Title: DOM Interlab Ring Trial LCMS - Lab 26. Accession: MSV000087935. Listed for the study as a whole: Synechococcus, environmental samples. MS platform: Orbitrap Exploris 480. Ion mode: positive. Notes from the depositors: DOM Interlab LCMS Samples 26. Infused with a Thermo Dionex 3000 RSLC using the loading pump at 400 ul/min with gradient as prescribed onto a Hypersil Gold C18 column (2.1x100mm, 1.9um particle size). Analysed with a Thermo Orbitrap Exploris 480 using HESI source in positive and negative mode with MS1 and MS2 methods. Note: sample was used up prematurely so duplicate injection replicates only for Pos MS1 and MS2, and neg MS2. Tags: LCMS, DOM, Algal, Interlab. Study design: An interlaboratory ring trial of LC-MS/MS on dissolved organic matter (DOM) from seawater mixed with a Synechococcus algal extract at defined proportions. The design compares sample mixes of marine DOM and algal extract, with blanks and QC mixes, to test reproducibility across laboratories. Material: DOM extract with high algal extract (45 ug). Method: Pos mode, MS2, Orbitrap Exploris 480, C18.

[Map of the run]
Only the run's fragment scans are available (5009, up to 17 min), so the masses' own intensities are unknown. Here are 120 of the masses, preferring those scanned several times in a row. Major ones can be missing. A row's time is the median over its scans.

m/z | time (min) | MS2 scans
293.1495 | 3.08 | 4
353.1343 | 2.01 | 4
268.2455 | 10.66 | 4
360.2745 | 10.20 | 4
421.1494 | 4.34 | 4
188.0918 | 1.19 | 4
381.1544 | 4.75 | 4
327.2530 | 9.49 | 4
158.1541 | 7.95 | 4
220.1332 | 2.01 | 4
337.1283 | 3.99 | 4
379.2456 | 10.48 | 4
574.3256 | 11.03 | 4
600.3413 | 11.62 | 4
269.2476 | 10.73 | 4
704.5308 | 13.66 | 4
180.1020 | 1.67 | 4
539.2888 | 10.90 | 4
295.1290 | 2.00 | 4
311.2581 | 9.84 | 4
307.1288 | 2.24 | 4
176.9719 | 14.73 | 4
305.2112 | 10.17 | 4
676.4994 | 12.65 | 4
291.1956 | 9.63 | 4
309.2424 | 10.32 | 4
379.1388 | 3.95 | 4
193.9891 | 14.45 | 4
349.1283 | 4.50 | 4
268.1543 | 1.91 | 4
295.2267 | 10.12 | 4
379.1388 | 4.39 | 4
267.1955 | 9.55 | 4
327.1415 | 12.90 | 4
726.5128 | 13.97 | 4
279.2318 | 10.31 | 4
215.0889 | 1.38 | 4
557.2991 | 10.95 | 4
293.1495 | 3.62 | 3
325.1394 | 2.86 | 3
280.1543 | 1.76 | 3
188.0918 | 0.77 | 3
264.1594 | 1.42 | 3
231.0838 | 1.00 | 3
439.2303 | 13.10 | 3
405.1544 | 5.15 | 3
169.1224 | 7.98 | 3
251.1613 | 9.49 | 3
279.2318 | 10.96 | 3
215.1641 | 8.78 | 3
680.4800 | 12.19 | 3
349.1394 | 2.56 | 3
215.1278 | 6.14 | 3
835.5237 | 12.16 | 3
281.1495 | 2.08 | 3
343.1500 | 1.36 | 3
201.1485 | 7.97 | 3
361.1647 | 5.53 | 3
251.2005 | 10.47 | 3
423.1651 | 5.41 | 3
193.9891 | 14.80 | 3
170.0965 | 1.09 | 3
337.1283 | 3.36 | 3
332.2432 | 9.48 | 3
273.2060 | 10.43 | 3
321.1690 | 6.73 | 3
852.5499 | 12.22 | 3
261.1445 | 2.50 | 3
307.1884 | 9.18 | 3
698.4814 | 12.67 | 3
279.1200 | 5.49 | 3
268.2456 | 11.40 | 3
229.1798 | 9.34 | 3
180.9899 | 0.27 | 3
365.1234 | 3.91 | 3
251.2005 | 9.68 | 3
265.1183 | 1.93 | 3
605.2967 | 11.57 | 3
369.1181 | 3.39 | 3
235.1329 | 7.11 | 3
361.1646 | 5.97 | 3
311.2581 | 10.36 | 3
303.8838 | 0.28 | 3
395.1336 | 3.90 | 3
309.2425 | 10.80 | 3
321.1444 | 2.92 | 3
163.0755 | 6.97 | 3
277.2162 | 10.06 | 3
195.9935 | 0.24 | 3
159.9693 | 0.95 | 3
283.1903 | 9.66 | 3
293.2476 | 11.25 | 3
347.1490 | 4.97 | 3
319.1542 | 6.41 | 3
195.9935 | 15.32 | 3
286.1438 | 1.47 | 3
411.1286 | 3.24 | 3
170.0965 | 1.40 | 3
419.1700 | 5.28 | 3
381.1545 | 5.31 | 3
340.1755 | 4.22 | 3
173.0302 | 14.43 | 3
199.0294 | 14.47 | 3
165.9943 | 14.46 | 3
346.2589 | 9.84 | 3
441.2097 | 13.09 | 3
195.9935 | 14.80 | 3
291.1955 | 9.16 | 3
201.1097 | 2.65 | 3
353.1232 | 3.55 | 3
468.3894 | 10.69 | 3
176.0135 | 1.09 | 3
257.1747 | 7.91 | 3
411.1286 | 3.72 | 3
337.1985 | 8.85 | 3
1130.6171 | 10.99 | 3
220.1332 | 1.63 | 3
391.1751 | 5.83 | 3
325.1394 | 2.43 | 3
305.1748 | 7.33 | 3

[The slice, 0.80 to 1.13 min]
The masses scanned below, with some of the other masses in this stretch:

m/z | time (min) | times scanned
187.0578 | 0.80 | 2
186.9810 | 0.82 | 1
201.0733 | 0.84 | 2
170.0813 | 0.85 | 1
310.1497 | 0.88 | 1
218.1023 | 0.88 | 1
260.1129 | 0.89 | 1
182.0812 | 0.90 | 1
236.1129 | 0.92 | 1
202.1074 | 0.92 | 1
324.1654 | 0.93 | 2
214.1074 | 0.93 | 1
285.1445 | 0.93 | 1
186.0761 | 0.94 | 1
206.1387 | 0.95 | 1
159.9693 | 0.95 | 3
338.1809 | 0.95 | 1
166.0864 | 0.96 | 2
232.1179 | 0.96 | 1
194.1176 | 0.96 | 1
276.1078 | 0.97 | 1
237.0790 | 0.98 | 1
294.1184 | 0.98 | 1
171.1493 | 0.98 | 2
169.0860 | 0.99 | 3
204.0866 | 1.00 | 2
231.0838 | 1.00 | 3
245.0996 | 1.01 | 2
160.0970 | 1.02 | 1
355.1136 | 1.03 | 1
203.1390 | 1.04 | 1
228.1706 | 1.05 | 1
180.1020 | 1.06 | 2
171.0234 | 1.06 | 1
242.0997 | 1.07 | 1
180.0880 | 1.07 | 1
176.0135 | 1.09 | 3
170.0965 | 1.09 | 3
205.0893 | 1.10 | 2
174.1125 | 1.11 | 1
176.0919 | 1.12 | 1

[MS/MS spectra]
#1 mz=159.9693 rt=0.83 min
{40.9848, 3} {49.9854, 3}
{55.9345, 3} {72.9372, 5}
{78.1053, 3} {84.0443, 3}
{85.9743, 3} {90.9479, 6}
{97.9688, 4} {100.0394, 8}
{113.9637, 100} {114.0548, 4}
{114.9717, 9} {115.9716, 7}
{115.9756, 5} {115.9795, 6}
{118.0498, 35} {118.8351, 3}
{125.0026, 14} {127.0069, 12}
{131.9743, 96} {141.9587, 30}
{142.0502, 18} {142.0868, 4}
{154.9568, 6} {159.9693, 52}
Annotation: Likely inorganic or metal-containing ion. (p = 0.65)

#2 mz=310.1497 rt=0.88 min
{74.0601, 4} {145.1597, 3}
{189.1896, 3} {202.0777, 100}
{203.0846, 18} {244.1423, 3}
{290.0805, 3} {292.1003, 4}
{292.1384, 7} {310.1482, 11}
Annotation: Ion formula C12H24NO8+; adduct and structure open. A better scan would help confirm this. Some main peaks are unassigned, so the spectrum may be mixed.

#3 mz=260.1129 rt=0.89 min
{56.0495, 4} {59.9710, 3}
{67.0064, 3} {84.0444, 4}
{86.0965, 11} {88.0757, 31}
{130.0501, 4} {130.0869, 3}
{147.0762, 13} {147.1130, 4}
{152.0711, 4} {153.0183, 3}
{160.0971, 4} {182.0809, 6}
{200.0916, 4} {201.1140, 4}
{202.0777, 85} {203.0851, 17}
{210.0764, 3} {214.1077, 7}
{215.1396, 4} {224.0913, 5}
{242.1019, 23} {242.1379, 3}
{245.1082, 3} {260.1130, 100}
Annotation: C11H18NO6+; most likely C11H17NO6 as [M+H]+. No structure assigned.

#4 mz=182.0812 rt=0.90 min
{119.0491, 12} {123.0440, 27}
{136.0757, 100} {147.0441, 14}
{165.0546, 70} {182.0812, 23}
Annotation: [M+H]+ of Tyrosine (C9H11NO3); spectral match. NC(Cc1ccc(O)cc1)C(=O)O No standard was run, so an isomer is possible. (Organic acids and derivatives / Carboxylic acids and derivatives).
Peak assignments:
  182.0812: precursor
  165.0546: C9H9O3+ (NH3 lost)
  147.0441: C9H7O2+ (H2O + NH3 lost)
  136.0757: C8H10NO+ (CH2O2 lost)
  123.0440: C7H7O2+ (C2H5NO lost)
  119.0491: C8H7O+ (CH5NO2 lost)

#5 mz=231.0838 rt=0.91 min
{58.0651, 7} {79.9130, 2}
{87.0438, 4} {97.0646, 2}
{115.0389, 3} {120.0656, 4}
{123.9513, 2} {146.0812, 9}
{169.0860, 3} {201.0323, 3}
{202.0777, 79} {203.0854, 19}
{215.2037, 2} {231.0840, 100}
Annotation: Low-mass fragments fit 58.0651 C3H8N+. No formula scored well. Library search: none.

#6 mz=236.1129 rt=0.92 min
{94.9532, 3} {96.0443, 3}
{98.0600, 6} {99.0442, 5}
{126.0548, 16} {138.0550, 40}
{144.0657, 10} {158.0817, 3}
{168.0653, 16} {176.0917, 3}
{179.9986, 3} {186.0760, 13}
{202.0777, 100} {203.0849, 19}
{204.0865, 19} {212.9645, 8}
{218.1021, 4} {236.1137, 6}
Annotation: Ion formula C9H18NO6+; adduct and structure open.

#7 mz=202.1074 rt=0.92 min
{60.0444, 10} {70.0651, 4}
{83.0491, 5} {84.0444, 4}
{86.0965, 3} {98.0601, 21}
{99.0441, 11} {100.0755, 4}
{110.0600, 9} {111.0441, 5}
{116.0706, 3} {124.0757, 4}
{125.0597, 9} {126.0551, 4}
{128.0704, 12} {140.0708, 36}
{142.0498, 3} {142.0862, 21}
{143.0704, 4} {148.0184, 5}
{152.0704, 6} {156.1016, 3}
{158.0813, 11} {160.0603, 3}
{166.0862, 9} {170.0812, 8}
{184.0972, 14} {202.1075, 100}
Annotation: Ion formula C9H16NO4+; adduct and structure open. (p = 1.00).
Peak assignments:
  202.1075: precursor
  184.0972: C9H14NO3+ (H2O lost)
  170.0812: C8H12NO3+ (CH4O lost)
  166.0862: C9H12NO2+ (2 H2O lost)
  160.0603: C6H10NO4+ (C3H6 lost)
  158.0813: C7H12NO3+ (C2H4O lost)
  156.1016: C8H14NO2+ (CH2O2 lost)
  152.0704: C8H10NO2+
  143.0704: C7H11O3+ (C2H5NO lost)
  142.0862: C7H12NO2+ (C2H4O2 lost)
  142.0498: C6H8NO3+ (C3H8O lost)
  140.0708: C7H10NO2+ (C2H6O2 lost)
  128.0704: C6H10NO2+ (C3H6O2 lost)
  126.0551: C6H8NO2+ (C3H8O2 lost)
  125.0597: C7H9O2+ (C2H7NO2 lost)
  124.0757: C7H10NO+ (C2H6O3 lost)
  116.0706: C5H10NO2+ (C4H6O2 lost)
  111.0441: C6H7O2+ (C3H9NO2 lost)
  110.0600: C6H8NO+ (C3H8O3 lost)
  100.0755: C5H10NO+ (C4H6O3 lost)
  99.0441: C5H7O2+ (C4H9NO2 lost)
  98.0601: C5H8NO+ (C4H8O3 lost)
  86.0965: C5H12N+ (C4H4O4 lost)
  84.0444: C4H6NO+ (C5H10O3 lost)
  83.0491: C5H7O+ (C4H9NO3 lost)
  70.0651: C4H8N+ (C5H8O4 lost)
  60.0444: C2H6NO+ (C7H10O3 lost)

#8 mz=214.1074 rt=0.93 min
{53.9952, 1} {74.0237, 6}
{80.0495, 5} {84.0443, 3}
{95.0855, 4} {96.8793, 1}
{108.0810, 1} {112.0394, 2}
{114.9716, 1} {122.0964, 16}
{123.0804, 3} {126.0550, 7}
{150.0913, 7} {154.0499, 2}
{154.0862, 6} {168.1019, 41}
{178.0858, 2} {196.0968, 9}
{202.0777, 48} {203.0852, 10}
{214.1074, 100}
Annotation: Ion formula C10H16NO4+; adduct and structure open. (p = 1.00).
Peak assignments:
  214.1074: precursor
  196.0968: C10H14NO3+ (H2O lost)
  178.0858: C10H12NO2+ (2 H2O lost)
  168.1019: C9H14NO2+ (CH2O2 lost)
  154.0862: C8H12NO2+ (C2H4O2 lost)
  154.0499: C7H8NO3+ (C3H8O lost)
  150.0913: C9H12NO+ (CH2O2 + H2O lost)
  126.0550: C6H8NO2+ (C4H8O2 lost)
  122.0964: C8H12N+ (C2H4O4 lost)
  112.0394: C5H6NO2+ (C5H10O2 lost)
  95.0855: C7H11+ (C3H5NO4 lost)
  84.0443: C4H6NO+ (C6H10O3 lost)
  80.0495: C5H6N+ (C5H10O4 lost)
  74.0237: C2H4NO2+ (C8H12O2 lost)

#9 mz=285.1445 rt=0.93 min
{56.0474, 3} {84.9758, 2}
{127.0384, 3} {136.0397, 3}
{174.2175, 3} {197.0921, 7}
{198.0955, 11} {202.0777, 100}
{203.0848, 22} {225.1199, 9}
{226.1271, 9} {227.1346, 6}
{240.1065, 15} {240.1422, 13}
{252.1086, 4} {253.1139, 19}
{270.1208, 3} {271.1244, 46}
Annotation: Tentative composition C13H21N2O5+. The call may need more than this one scan. Some main peaks are unassigned, so the spectrum may be mixed.

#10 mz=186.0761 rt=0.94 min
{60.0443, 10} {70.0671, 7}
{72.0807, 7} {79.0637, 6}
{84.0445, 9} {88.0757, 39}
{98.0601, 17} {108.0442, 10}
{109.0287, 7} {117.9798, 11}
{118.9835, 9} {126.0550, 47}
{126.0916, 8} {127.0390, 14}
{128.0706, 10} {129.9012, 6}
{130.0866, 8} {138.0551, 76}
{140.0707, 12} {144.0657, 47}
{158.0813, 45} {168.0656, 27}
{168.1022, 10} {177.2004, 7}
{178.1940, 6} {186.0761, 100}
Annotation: Ion formula C8H12NO4+; adduct and structure open. Possibly formed in the source. (p = 1.00).
Peak assignments:
  186.0761: precursor
  168.0656: C8H10NO3+ (H2O lost)
  158.0813: C7H12NO3+ (CO lost)
  144.0657: C6H10NO3+ (C2H2O lost)
  140.0707: C7H10NO2+ (CH2O2 lost)
  138.0551: C7H8NO2+ (CH4O2 lost)
  130.0866: C6H12NO2+ (C2O2 lost)
  128.0706: C6H10NO2+ (C2H2O2 lost)
  127.0390: C6H7O3+ (C2H5NO lost)
  126.0550: C6H8NO2+ (C2H4O2 lost)
  109.0287: C6H5O2+ (C2H7NO2 lost)
  108.0442: C6H6NO+ (C2H6O3 lost)
  98.0601: C5H8NO+ (C3H4O3 lost)
  88.0757: C4H10NO+ (C4H2O3 lost)
  84.0445: C4H6NO+ (C4H6O3 lost)
  72.0807: C4H10N+ (C4H2O4 lost)
  60.0443: C2H6NO+ (C6H6O3 lost)

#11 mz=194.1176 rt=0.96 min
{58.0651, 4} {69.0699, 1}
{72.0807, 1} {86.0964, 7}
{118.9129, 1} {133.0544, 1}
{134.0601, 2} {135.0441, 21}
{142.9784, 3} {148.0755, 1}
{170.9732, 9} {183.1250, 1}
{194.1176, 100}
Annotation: C11H16NO2+; most likely C11H15NO2 as [M+H]+. No structure assigned. (p = 0.95).
Peak assignments:
  194.1176: precursor
  148.0755: C9H10NO+ (C2H6O lost)
  135.0441: C8H7O2+ (C3H9N lost)
  134.0601: C8H8NO+ (C3H8O lost)
  86.0964: C5H12N+ (C6H4O2 lost)
  72.0807: C4H10N+ (C7H6O2 lost)
  69.0699: C5H9+ (C6H7NO2 lost)
  58.0651: C3H8N+ (C8H8O2 lost)

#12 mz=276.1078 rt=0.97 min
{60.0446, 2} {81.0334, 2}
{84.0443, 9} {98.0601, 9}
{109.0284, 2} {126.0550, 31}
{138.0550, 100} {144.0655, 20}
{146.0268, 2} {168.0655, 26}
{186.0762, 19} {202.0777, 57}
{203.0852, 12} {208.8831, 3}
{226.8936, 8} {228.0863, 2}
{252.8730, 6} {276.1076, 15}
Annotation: Tentatively N-Acetylmuramic Acid, CC(=O)NC1C(O)OC(CO)C(O)C1OC(C)C(=O)O or a related isomer (C11H19NO8, [M+H-H2O]+). (p = 0.65). Class: Organooxygen compounds.
Peak assignments:
  276.1076: precursor
  186.0762: C8H12NO4+ (C3H6O3 lost)
  168.0655: C8H10NO3+ (C3H8O4 lost)
  144.0655: C6H10NO3+ (C5H8O4 lost)
  138.0550: C7H8NO2+ (C4H10O5 lost)
  126.0550: C6H8NO2+ (C5H10O5 lost)
  98.0601: C5H8NO+ (C6H10O6 lost)
  84.0443: C4H6NO+ (C7H12O6 lost)
Possible structures (probability):
  N-Acetylmuramic Acid, CC(=O)NC1C(O)OC(CO)C(O)C1OC(C)C(=O)O as [M+H-H2O]+ (43%)
  (5-acetamido-3,4,6-trihydroxyoxan-2-yl)methyl prop-2-enoate, C=CC(=O)OCC1OC(O)C(NC(C)=O)C(O)C1O as [M+H]+ (4%)
  C=CC(=O)N(C(C)=O)C1C(O)OC(CO)C(O)C1O as [M+H]+ (3%)
  other (50%)

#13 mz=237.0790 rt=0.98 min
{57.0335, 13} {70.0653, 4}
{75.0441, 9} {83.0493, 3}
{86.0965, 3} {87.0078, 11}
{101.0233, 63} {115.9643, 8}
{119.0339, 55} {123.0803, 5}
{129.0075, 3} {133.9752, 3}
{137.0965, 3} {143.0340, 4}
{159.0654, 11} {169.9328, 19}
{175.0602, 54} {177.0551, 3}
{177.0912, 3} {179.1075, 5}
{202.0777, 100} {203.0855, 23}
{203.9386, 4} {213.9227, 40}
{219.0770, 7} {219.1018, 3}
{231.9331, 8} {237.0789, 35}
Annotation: Low-mass fragments fit 159.0654 C7H11O4+, 119.0339 C4H7O4+, 101.0233 C4H5O3+, 87.0078 C3H3O3+, 75.0441 C3H7O2+, 57.0335 C3H5O+. No formula scored well. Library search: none.

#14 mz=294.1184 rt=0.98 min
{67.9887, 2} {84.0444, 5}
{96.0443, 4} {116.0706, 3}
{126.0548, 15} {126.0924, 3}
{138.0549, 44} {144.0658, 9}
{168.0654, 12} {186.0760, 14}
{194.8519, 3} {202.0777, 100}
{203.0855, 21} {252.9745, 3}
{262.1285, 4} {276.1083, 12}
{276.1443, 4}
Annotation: Comes out with scan 12, and the two masses fit one molecule, C11H19NO8, as [M+H-H2O]+ there and [M+H]+ here. That would make the ion C11H20NO8+.

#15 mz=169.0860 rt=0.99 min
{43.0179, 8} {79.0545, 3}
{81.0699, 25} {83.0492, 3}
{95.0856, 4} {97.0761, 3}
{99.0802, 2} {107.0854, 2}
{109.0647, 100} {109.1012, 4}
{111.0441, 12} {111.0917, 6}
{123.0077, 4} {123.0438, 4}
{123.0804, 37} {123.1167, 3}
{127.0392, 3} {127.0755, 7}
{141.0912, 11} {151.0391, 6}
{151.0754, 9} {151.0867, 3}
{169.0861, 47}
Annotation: C9H13O3+; most likely C9H12O3 as [M+H]+. No structure assigned. (p = 0.82).
Peak assignments:
  169.0861: precursor
  151.0754: C9H11O2+ (H2O lost)
  141.0912: C8H13O2+ (CO lost)
  127.0755: C7H11O2+ (C2H2O lost)
  111.0441: C6H7O2+ (C3H6O lost)
  109.0647: C7H9O+ (C2H4O2 lost)
  95.0856: C7H11+ (C2H2O3 lost)
  81.0699: C6H9+ (C3H4O3 lost)
  43.0179: C2H3O+ (C7H10O2 lost)
Possible structures for C9H12O3 [M+H]+ (probability):
  3-methyl-2-(3-oxobutyl)-2H-furan-5-one, CC(=O)CCC1OC(=O)C=C1C (27%)
  3,5-dimethyl-5-(2-oxopropyl)furan-2-one, CC(=O)CC1(C)C=C(C)C(=O)O1 (14%)
  CC(=O)CCC1=C(C)COC1=O (in silico) (5%)
  other (54%)

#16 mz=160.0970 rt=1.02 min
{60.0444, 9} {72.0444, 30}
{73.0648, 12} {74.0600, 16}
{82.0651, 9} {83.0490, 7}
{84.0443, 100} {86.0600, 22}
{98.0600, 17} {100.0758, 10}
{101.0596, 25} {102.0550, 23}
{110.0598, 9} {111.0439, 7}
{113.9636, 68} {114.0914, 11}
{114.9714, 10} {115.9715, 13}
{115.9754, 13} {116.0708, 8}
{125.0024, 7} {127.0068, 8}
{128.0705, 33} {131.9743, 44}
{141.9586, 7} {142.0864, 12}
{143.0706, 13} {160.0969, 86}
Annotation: Ion formula C7H14NO3+; adduct and structure open. (p = 1.00).
Peak assignments:
  160.0969: precursor
  143.0706: C7H11O3+ (NH3 lost)
  142.0864: C7H12NO2+ (H2O lost)
  128.0705: C6H10NO2+ (CH4O lost)
  116.0708: C5H10NO2+ (C2H4O lost)
  114.0914: C6H12NO+ (CH2O2 lost)
  111.0439: C6H7O2+
  110.0598: C6H8NO+
  102.0550: C4H8NO2+ (C3H6O lost)
  101.0596: C5H9O2+ (C2H5NO lost)
  100.0758: C5H10NO+ (C2H4O2 lost)
  98.0600: C5H8NO+ (C2H6O2 lost)
  86.0600: C4H8NO+ (C3H6O2 lost)
  84.0443: C4H6NO+ (C3H8O2 lost)
  83.0490: C5H7O+ (C2H7NO2 lost)
  82.0651: C5H8N+ (C2H6O3 lost)
  74.0600: C3H8NO+ (C4H6O2 lost)
  73.0648: C4H9O+ (C3H5NO2 lost)
  72.0444: C3H6NO+ (C4H8O2 lost)
  60.0444: C2H6NO+ (C5H8O2 lost)

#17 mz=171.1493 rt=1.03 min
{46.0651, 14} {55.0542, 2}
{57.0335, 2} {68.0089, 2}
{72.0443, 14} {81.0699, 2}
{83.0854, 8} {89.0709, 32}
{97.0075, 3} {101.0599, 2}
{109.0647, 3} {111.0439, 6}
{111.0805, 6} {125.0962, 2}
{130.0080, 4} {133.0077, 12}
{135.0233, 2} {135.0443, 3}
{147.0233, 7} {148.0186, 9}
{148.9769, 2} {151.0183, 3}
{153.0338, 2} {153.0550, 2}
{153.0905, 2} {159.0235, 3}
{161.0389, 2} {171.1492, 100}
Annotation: C9H19N2O+; most likely C9H18N2O as [M+H]+. No structure assigned. (p = 0.94).
Peak assignments:
  171.1492: precursor
  125.0962: C8H13O+ (CH6N2 lost)
  111.0805: C7H11O+ (C2H8N2 lost)
  89.0709: C3H9N2O+ (C6H10 lost)
  83.0854: C6H11+ (C3H8N2O lost)
  81.0699: C6H9+ (C3H10N2O lost)
  72.0443: C3H6NO+ (C6H13N lost)
  57.0335: C3H5O+ (C6H14N2 lost)
  55.0542: C4H7+ (C5H12N2O lost)
  46.0651: C2H8N+ (C7H11NO lost)

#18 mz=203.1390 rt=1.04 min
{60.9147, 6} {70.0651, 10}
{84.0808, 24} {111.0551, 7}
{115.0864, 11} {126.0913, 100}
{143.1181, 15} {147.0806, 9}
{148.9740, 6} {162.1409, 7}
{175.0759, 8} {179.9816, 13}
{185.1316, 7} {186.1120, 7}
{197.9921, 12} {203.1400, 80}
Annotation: C9H19N2O3+; most likely C9H18N2O3 as [M+H]+. No structure assigned. (p = 0.74).
Peak assignments:
  203.1400: precursor
  186.1120: C9H16NO3+ (NH3 lost)
  143.1181: C7H15N2O+ (C2H4O2 lost)
  126.0913: C7H12NO+ (C2H7NO2 lost)
  115.0864: C5H11N2O+ (C4H8O2 lost)
  111.0551: C5H7N2O+
  84.0808: C5H10N+ (C4H9NO3 lost)
  70.0651: C4H8N+ (C5H11NO3 lost)

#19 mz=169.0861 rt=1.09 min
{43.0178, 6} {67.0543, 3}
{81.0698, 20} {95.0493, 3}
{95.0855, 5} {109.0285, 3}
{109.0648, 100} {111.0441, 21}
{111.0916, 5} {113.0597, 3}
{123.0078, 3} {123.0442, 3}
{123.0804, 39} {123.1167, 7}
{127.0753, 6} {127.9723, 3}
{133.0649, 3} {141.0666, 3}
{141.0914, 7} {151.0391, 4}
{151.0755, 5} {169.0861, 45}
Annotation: C9H13O3+; most likely C9H12O3 as [M+H]+. No structure assigned. (p = 0.82).
Peak assignments:
  169.0861: precursor
  151.0755: C9H11O2+ (H2O lost)
  141.0914: C8H13O2+ (CO lost)
  127.0753: C7H11O2+ (C2H2O lost)
  111.0441: C6H7O2+ (C3H6O lost)
  109.0648: C7H9O+ (C2H4O2 lost)
  95.0855: C7H11+ (C2H2O3 lost)
  81.0698: C6H9+ (C3H4O3 lost)
  43.0178: C2H3O+ (C7H10O2 lost)
Possible structures for C9H12O3 [M+H]+ (probability):
  3-methyl-2-(3-oxobutyl)-2H-furan-5-one, CC(=O)CCC1OC(=O)C=C1C (27%)
  3,5-dimethyl-5-(2-oxopropyl)furan-2-one, CC(=O)CC1(C)C=C(C)C(=O)O1 (14%)
  CC(=O)CCC1=C(C)COC1=O (in silico) (5%)
  other (54%)

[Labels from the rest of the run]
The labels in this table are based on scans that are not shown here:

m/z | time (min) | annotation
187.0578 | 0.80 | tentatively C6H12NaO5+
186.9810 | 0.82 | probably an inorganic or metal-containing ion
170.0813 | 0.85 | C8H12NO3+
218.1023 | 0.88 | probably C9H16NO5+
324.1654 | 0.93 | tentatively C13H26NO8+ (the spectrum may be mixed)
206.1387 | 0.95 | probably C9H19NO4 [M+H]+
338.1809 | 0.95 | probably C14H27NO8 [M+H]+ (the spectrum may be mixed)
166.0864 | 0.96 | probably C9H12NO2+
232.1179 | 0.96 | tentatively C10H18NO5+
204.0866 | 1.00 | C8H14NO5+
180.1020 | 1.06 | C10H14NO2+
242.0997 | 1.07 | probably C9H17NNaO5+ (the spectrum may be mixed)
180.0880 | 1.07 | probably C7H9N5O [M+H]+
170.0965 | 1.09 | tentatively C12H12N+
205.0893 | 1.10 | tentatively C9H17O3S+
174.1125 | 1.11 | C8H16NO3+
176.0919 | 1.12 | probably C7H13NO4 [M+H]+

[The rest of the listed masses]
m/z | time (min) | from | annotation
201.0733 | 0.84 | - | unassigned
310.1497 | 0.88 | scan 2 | probably C12H24NO8+ (the spectrum may be mixed)
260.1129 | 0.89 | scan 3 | probably C11H17NO6 [M+H]+
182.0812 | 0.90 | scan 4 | putatively Tyrosine, C9H11NO3 [M+H]+
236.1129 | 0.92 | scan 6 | probably C9H18NO6+
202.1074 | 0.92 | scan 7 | C9H16NO4+
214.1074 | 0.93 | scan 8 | C10H16NO4+
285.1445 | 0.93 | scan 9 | tentatively C13H21N2O5+ (the spectrum may be mixed)
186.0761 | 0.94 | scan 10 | C8H12NO4+
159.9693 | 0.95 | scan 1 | probably an inorganic or metal-containing ion
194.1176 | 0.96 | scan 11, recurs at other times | probably C11H15NO2 [M+H]+ (perhaps background, or a peak's tail)
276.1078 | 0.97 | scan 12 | tentatively N-Acetylmuramic Acid or an isomer, C11H19NO8 [M+H-H2O]+
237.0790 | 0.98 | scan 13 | unassigned
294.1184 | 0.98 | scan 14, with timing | probably [M+H]+ of the molecule that gives 276.1078 (tentatively N-Acetylmuramic Acid or an isomer)
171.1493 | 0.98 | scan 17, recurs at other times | probably C9H18N2O [M+H]+ (perhaps background, or a peak's tail)
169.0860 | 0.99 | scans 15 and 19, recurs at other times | probably C9H12O3 [M+H]+ (perhaps background, or a peak's tail)
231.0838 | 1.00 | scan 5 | unassigned
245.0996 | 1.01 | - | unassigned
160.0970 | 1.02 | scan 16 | C7H14NO3+
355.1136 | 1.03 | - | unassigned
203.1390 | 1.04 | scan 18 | probably C9H18N2O3 [M+H]+
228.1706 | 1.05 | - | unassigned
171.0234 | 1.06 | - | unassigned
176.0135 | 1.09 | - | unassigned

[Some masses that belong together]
- At 0.97 min, 2 masses probably come from one molecule, tentatively N-Acetylmuramic Acid or an isomer (C11H19NO8): 276.1078 [M+H-H2O]+ and 294.1184 [M+H]+.